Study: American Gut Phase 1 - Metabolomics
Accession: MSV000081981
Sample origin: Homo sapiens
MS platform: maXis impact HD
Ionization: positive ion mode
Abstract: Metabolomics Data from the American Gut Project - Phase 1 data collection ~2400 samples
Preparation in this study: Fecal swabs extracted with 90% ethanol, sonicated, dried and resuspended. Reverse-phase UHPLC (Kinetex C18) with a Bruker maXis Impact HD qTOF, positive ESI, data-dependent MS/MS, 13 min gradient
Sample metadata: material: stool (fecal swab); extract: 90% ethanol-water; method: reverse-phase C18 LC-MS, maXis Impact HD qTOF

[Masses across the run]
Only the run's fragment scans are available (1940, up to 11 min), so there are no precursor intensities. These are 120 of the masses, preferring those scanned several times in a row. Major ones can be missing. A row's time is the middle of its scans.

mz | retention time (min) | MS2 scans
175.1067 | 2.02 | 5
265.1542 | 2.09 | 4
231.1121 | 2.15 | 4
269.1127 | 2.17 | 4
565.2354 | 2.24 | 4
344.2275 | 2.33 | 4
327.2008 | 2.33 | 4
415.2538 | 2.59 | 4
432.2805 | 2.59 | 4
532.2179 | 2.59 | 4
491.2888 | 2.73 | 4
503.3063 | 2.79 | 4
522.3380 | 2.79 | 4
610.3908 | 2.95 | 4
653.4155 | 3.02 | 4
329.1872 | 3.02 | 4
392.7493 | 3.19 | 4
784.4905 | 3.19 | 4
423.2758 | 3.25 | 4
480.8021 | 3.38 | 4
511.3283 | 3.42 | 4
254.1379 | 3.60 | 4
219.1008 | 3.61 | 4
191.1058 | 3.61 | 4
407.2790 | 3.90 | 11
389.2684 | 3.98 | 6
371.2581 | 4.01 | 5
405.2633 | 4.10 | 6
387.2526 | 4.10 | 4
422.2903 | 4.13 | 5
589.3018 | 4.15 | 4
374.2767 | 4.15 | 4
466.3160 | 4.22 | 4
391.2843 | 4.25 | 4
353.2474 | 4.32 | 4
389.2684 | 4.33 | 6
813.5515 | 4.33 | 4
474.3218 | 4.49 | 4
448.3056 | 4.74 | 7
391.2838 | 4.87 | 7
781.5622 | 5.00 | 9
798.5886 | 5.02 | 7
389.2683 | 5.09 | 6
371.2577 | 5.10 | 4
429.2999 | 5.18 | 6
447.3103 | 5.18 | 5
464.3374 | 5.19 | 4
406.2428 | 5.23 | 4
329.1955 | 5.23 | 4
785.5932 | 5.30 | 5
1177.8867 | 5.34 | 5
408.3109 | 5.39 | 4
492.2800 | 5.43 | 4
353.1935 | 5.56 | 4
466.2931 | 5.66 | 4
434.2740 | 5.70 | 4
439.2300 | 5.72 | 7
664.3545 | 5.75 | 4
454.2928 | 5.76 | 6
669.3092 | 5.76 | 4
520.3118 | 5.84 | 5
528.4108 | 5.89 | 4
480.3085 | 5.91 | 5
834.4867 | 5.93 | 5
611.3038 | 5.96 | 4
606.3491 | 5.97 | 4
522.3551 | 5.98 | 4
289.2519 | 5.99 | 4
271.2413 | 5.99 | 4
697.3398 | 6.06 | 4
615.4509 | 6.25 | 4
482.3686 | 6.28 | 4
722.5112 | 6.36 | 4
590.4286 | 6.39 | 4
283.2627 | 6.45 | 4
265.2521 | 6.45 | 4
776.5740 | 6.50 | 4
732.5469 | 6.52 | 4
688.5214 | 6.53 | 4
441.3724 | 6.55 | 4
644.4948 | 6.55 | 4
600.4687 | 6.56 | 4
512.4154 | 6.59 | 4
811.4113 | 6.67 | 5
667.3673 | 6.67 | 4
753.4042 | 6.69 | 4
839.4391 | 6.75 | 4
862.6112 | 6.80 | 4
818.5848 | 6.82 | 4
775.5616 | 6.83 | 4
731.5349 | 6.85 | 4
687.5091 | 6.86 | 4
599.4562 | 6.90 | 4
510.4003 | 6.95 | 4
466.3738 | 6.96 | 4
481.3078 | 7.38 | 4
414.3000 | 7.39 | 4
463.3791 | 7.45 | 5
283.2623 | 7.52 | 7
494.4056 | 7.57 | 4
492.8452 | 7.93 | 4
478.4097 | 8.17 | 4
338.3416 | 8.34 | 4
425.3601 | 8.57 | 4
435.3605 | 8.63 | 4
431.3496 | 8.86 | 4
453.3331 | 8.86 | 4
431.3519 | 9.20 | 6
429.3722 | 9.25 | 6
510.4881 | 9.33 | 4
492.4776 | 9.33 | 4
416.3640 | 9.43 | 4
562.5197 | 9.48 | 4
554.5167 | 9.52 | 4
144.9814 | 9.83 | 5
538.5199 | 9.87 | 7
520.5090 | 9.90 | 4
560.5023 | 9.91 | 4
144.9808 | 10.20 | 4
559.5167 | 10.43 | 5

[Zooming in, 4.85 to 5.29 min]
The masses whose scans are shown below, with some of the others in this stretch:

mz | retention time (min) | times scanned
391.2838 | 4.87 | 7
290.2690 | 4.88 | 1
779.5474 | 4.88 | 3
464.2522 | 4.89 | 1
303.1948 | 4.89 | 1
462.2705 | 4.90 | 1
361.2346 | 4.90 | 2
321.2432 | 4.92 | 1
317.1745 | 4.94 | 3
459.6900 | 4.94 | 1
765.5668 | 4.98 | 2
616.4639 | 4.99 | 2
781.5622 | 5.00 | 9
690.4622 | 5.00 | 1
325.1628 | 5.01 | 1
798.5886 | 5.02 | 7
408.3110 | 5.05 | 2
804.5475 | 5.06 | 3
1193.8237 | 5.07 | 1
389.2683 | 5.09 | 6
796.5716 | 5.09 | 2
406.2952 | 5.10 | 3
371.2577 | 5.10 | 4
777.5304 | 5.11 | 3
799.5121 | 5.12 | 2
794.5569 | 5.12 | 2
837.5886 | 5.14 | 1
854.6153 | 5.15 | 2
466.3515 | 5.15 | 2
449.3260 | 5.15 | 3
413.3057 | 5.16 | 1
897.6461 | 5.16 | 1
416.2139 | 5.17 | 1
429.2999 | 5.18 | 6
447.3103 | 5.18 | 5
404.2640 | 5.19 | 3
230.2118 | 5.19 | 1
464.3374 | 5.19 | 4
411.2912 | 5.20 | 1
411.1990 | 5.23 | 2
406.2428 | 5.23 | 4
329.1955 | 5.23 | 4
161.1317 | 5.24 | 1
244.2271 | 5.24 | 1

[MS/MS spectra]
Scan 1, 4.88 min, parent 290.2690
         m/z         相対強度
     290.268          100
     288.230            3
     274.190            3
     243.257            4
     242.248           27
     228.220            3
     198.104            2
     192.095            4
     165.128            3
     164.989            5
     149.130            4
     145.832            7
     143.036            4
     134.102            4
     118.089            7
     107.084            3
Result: The ion is C16H36NO3+. This scan alone may not settle the call.

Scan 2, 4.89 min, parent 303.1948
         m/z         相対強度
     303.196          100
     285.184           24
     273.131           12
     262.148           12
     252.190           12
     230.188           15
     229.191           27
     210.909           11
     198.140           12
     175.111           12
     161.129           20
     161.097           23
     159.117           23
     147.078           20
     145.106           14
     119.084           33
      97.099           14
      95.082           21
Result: Precursor loses H2O to 285.184. No formula scored well. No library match.

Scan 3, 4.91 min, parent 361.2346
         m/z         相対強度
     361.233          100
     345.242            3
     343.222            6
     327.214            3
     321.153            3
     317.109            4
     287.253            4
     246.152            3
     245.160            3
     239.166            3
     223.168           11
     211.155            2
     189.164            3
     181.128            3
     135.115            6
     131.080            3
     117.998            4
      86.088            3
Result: Ion formula probably C20H34NaO4+.

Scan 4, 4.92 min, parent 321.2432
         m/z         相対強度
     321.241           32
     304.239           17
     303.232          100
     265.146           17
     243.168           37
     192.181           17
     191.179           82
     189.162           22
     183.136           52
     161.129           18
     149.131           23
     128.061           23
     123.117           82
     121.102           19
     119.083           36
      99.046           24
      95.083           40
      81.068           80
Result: Ion formula probably C20H33O3+.

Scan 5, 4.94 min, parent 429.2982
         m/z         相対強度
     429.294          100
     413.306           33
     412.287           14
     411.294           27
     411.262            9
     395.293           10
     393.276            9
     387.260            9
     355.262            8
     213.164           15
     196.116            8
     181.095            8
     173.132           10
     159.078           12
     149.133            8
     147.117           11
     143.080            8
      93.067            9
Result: Precursor loses 2 H2O to 393.276. Fragments with one fitting formula: 173.132 C13H17+, 143.080 C6H11N2O2+. No formula scored well. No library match.

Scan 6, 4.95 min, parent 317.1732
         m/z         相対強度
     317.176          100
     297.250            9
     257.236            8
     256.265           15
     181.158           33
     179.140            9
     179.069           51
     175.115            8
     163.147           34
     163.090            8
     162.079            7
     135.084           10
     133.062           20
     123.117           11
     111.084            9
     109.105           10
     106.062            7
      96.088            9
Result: Fragments with one fitting formula: 163.147 C12H19+, 123.117 C9H15+. No formula scored well. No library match.

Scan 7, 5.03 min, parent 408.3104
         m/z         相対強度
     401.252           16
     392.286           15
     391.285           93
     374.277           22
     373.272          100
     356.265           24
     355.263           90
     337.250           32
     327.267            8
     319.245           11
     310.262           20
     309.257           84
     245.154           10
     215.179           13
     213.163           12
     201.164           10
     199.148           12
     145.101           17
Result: [M+NH4]+ of C24H38O4; probably 12-Ketolithocholic acid, CC(CCC(=O)O)C1CCC2C3CCC4CC(O)CCC4(C)C3CC(=O)C12C or a near isomer. (p = 0.80). Class: Steroids and steroid derivatives.
Ranked candidates for C24H38O4 [M+NH4]+: 0.48 12-Ketolithocholic acid, CC(CCC(=O)O)C1CCC2C3CCC4CC(O)CCC4(C)C3CC(=O)C12C | 0.07 3a,7k-chenodeoxy-cholic-acid, CC(CCC(=O)O)C1CCC2C3C(=O)CC4CC(O)CCC4(C)C3CCC12C | 0.04 3beta-Hydroxy-11-oxo-5beta-cholan-24-oic Acid, CC(CCC(=O)O)C1CCC2C3CCC4CC(O)CCC4(C)C3C(=O)CC12C | 0.03 CC(CCC(=O)O)C1CCC2C3CCC4CCCCC4(C)C3C(=O)C(O)C12C | 0.38 something else
Peak formulas, by exact mass: 145.101 C11H13+ | 199.148 C15H19+ | 213.163 C16H21+ | 215.179 C16H23+ | 309.257 C23H33+ | 327.267 C23H35O+ | 337.250 C24H33O+ | 355.263 C24H35O2+ | 373.272 C24H37O3+

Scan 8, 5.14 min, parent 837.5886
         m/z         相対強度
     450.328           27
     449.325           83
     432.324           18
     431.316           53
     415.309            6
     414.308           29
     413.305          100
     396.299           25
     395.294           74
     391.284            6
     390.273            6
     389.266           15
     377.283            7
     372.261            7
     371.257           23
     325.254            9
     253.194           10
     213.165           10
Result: Ion formula probably C51H81O9+.

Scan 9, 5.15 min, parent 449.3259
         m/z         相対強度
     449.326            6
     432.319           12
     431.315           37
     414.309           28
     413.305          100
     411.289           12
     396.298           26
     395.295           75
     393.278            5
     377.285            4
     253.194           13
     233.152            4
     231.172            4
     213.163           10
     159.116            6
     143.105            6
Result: The ion is C27H45O5+. This scan alone may not settle the call.

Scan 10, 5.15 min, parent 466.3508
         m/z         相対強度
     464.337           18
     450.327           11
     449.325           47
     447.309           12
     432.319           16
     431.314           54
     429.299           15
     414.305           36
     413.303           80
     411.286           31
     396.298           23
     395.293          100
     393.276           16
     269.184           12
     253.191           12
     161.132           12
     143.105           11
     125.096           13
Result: Ion formula probably C27H48NO5+. (p = 0.83). Class: Steroids and steroid derivatives.
Ranked candidates for C27H44O5 [M+NH4]+: 0.14 2-Deoxyecdysone, CC(C(O)CCC(C)(C)O)C1CCC2(O)C3=CC(=O)C4CC(O)CCC4(C)C3CCC12C | 0.03 22-Deoxyecdysone, CC(CCCC(C)(C)O)C1CCC2(O)C3=CC(=O)C4CC(O)C(O)CC4(C)C3CCC12C | 0.83 something else
Peak formulas, by exact mass: 125.096 C8H13O+ | 143.105 C8H15O2+ | 161.132 C12H17+ | 395.293 C27H39O2+ | 413.303 C27H41O3+ | 431.314 C27H43O4+ | 449.325 C27H45O5+

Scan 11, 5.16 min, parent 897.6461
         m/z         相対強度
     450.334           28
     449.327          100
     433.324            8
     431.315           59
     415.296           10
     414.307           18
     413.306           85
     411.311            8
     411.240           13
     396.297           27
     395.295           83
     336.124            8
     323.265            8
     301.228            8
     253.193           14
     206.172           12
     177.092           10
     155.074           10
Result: Ion formula probably C54H89O10+. This ion alone may not settle the call.

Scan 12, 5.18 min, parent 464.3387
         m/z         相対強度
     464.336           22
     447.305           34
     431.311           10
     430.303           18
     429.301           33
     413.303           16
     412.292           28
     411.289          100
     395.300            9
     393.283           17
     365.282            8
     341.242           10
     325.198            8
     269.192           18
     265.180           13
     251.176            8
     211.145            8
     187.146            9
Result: The ion is C27H46NO5+. This scan alone may not settle the call.

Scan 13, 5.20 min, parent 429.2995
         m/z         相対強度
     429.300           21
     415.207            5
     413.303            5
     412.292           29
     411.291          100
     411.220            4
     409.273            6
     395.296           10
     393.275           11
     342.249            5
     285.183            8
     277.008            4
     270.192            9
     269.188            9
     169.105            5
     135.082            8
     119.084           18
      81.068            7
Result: The ion is C27H41O4+.

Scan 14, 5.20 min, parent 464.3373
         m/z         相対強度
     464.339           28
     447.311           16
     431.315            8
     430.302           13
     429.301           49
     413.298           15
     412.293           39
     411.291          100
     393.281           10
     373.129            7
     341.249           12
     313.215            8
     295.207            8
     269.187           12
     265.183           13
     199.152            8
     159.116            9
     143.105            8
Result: The ion is C27H46NO5+. This scan alone may not settle the call.

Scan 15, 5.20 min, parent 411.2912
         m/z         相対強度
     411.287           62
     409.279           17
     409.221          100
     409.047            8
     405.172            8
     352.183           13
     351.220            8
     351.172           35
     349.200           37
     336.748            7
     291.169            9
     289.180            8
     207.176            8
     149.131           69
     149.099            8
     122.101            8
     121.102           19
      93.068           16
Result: Ion formula probably C27H39O3+. This ion alone may not settle the call.

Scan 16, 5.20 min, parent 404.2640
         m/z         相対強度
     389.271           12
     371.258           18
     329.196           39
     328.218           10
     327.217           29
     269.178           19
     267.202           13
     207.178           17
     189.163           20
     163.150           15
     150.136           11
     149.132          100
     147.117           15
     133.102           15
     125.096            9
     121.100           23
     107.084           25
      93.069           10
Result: Ion C20H38NO7+, likely [M+NH4]+ of C20H34O7; structure open.

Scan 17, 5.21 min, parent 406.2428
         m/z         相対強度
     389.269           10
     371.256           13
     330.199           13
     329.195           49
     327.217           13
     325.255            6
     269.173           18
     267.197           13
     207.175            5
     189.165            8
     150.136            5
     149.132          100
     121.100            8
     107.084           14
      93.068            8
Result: Ion C19H36NO8+, likely [M+NH4]+ of C19H32O8; structure open. This scan alone may not settle the call. (p = 0.88).
Peak formulas, by exact mass: 121.100 C9H13+ | 149.132 C11H17+ | 269.173 C15H25O4+ | 329.195 C17H29O6+

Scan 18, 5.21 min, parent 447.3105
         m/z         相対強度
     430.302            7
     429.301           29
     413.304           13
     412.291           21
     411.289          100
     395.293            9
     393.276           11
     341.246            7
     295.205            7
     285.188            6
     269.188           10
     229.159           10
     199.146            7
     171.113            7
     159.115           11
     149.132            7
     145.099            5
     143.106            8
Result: Ion C27H43O5+, likely [M+H]+ of C27H42O5; structure open. (p = 0.82).
Ranked candidates for C27H42O5 [M+H]+: 0.38 CC(CCC(=O)O)C1CCC2(C)C3C(=O)CC4C(C)(C)C(O)CCC4(C)C3C(=O)CC12C | 0.62 something else
Peak formulas, by exact mass: 143.106 C8H15O2+ | 149.132 C11H17+ | 159.115 C12H15+ | 269.188 C19H25O+ | 341.246 C23H33O2+ | 393.276 C27H37O2+ | 411.289 C27H39O3+

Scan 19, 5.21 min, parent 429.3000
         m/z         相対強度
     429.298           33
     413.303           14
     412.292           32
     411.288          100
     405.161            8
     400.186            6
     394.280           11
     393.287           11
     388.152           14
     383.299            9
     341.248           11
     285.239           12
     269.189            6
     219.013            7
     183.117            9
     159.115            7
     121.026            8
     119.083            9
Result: Comes out with scan 18, and the two masses fit one molecule, C27H42O5, as [M+H]+ there and [M+H-H2O]+ here. That would make the ion C27H41O4+.

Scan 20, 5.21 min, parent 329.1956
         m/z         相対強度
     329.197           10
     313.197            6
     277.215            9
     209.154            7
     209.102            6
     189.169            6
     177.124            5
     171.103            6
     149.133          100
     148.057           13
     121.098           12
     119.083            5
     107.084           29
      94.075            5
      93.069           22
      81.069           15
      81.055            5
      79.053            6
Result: The ion is C17H29O6+. This scan alone may not settle the call.

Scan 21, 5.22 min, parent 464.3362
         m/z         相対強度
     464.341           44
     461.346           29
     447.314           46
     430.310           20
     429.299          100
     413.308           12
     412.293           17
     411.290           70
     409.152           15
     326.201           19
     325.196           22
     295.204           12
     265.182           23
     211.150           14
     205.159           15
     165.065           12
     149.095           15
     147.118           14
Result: Elutes with scan 18, and together they fit one molecule, C27H42O5, as [M+H]+ there and [M+NH4]+ here. So this ion is probably C27H46NO5+.

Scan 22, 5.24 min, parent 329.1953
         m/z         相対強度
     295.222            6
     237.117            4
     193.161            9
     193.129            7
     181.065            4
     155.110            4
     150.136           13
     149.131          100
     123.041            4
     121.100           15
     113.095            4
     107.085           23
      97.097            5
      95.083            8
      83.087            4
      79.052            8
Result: The ion is C17H29O6+. This scan alone may not settle the call. (p = 0.91).
Peak formulas, by exact mass: 107.085 C8H11+ | 113.095 C7H13O+ | 121.100 C9H13+ | 149.131 C11H17+

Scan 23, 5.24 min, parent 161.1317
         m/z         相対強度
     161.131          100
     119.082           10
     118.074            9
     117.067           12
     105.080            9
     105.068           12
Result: The ion is C12H17+. This scan alone may not settle the call.

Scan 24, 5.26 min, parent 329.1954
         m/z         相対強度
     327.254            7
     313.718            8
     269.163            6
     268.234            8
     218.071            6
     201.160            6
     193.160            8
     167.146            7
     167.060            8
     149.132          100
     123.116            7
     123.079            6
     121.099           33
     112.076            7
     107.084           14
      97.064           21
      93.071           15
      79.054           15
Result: Ion C17H29O6+, likely [M+H]+ of C17H28O6; structure open. (p = 0.81).
Peak formulas, by exact mass: 79.054 C6H7+ | 97.064 C6H9O+ | 107.084 C8H11+ | 123.079 C8H11O+ | 123.116 C9H15+ | 149.132 C11H17+

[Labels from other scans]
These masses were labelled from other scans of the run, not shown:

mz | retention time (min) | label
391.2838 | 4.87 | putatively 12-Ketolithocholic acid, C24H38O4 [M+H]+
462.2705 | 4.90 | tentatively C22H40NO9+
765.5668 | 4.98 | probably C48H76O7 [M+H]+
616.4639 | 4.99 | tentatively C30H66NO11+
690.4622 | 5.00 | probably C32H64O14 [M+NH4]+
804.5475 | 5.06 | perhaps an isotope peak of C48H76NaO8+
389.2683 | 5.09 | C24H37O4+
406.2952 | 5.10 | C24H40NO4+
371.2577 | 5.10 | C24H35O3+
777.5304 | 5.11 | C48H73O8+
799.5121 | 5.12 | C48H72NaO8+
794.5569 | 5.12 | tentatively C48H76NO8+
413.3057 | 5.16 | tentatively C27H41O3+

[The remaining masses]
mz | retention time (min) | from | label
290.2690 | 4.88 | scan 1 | probably C16H36NO3+
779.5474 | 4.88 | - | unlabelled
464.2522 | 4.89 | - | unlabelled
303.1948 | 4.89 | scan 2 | unlabelled
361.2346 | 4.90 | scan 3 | tentatively C20H34NaO4+
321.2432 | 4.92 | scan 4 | tentatively C20H33O3+
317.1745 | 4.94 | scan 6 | unlabelled
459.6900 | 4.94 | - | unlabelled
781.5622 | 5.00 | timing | probably [2M+H]+ of the molecule that gives 408.3110 (likely 12-Ketolithocholic acid or an isomer)
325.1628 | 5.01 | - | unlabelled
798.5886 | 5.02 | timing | probably [2M+NH4]+ of the molecule that gives 408.3110 (likely 12-Ketolithocholic acid or an isomer)
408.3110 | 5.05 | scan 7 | likely 12-Ketolithocholic acid or an isomer, C24H38O4 [M+NH4]+
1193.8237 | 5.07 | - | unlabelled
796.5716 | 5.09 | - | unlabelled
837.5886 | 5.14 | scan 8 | tentatively C51H81O9+
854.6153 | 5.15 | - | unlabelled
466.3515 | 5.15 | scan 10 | tentatively C27H48NO5+
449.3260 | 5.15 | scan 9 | probably C27H45O5+
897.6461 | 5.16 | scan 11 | tentatively C54H89O10+
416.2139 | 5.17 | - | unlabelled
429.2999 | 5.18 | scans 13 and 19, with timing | probably [M+H-H2O]+ of the molecule that gives 447.3103 (C27H42O5)
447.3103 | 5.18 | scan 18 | probably C27H42O5 [M+H]+
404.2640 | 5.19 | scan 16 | probably C20H34O7 [M+NH4]+
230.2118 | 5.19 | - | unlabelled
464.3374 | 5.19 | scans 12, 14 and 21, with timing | probably [M+NH4]+ of the molecule that gives 447.3103 (C27H42O5)
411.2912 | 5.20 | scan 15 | tentatively C27H39O3+
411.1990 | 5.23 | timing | probably [M+Na]+ of the molecule that gives 406.2428 (C19H32O8)
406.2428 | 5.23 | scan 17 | probably C19H32O8 [M+NH4]+
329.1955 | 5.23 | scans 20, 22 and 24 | probably C17H28O6 [M+H]+
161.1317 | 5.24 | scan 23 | probably C12H17+
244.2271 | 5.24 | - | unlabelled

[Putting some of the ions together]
- At 5.05 min, 3 masses probably come from one molecule, likely 12-Ketolithocholic acid or an isomer (C24H38O4): 408.3110 [M+NH4]+, 781.5622 [2M+H]+ and 798.5886 [2M+NH4]+.
- At 5.18 min, 3 masses probably come from one molecule, C27H42O5: 447.3103 [M+H]+, 464.3374 [M+NH4]+ and 429.2999 [M+H-H2O]+.
- At 5.23 min, 2 masses probably come from one molecule, C19H32O8: 406.2428 [M+NH4]+ and 411.1990 [M+Na]+.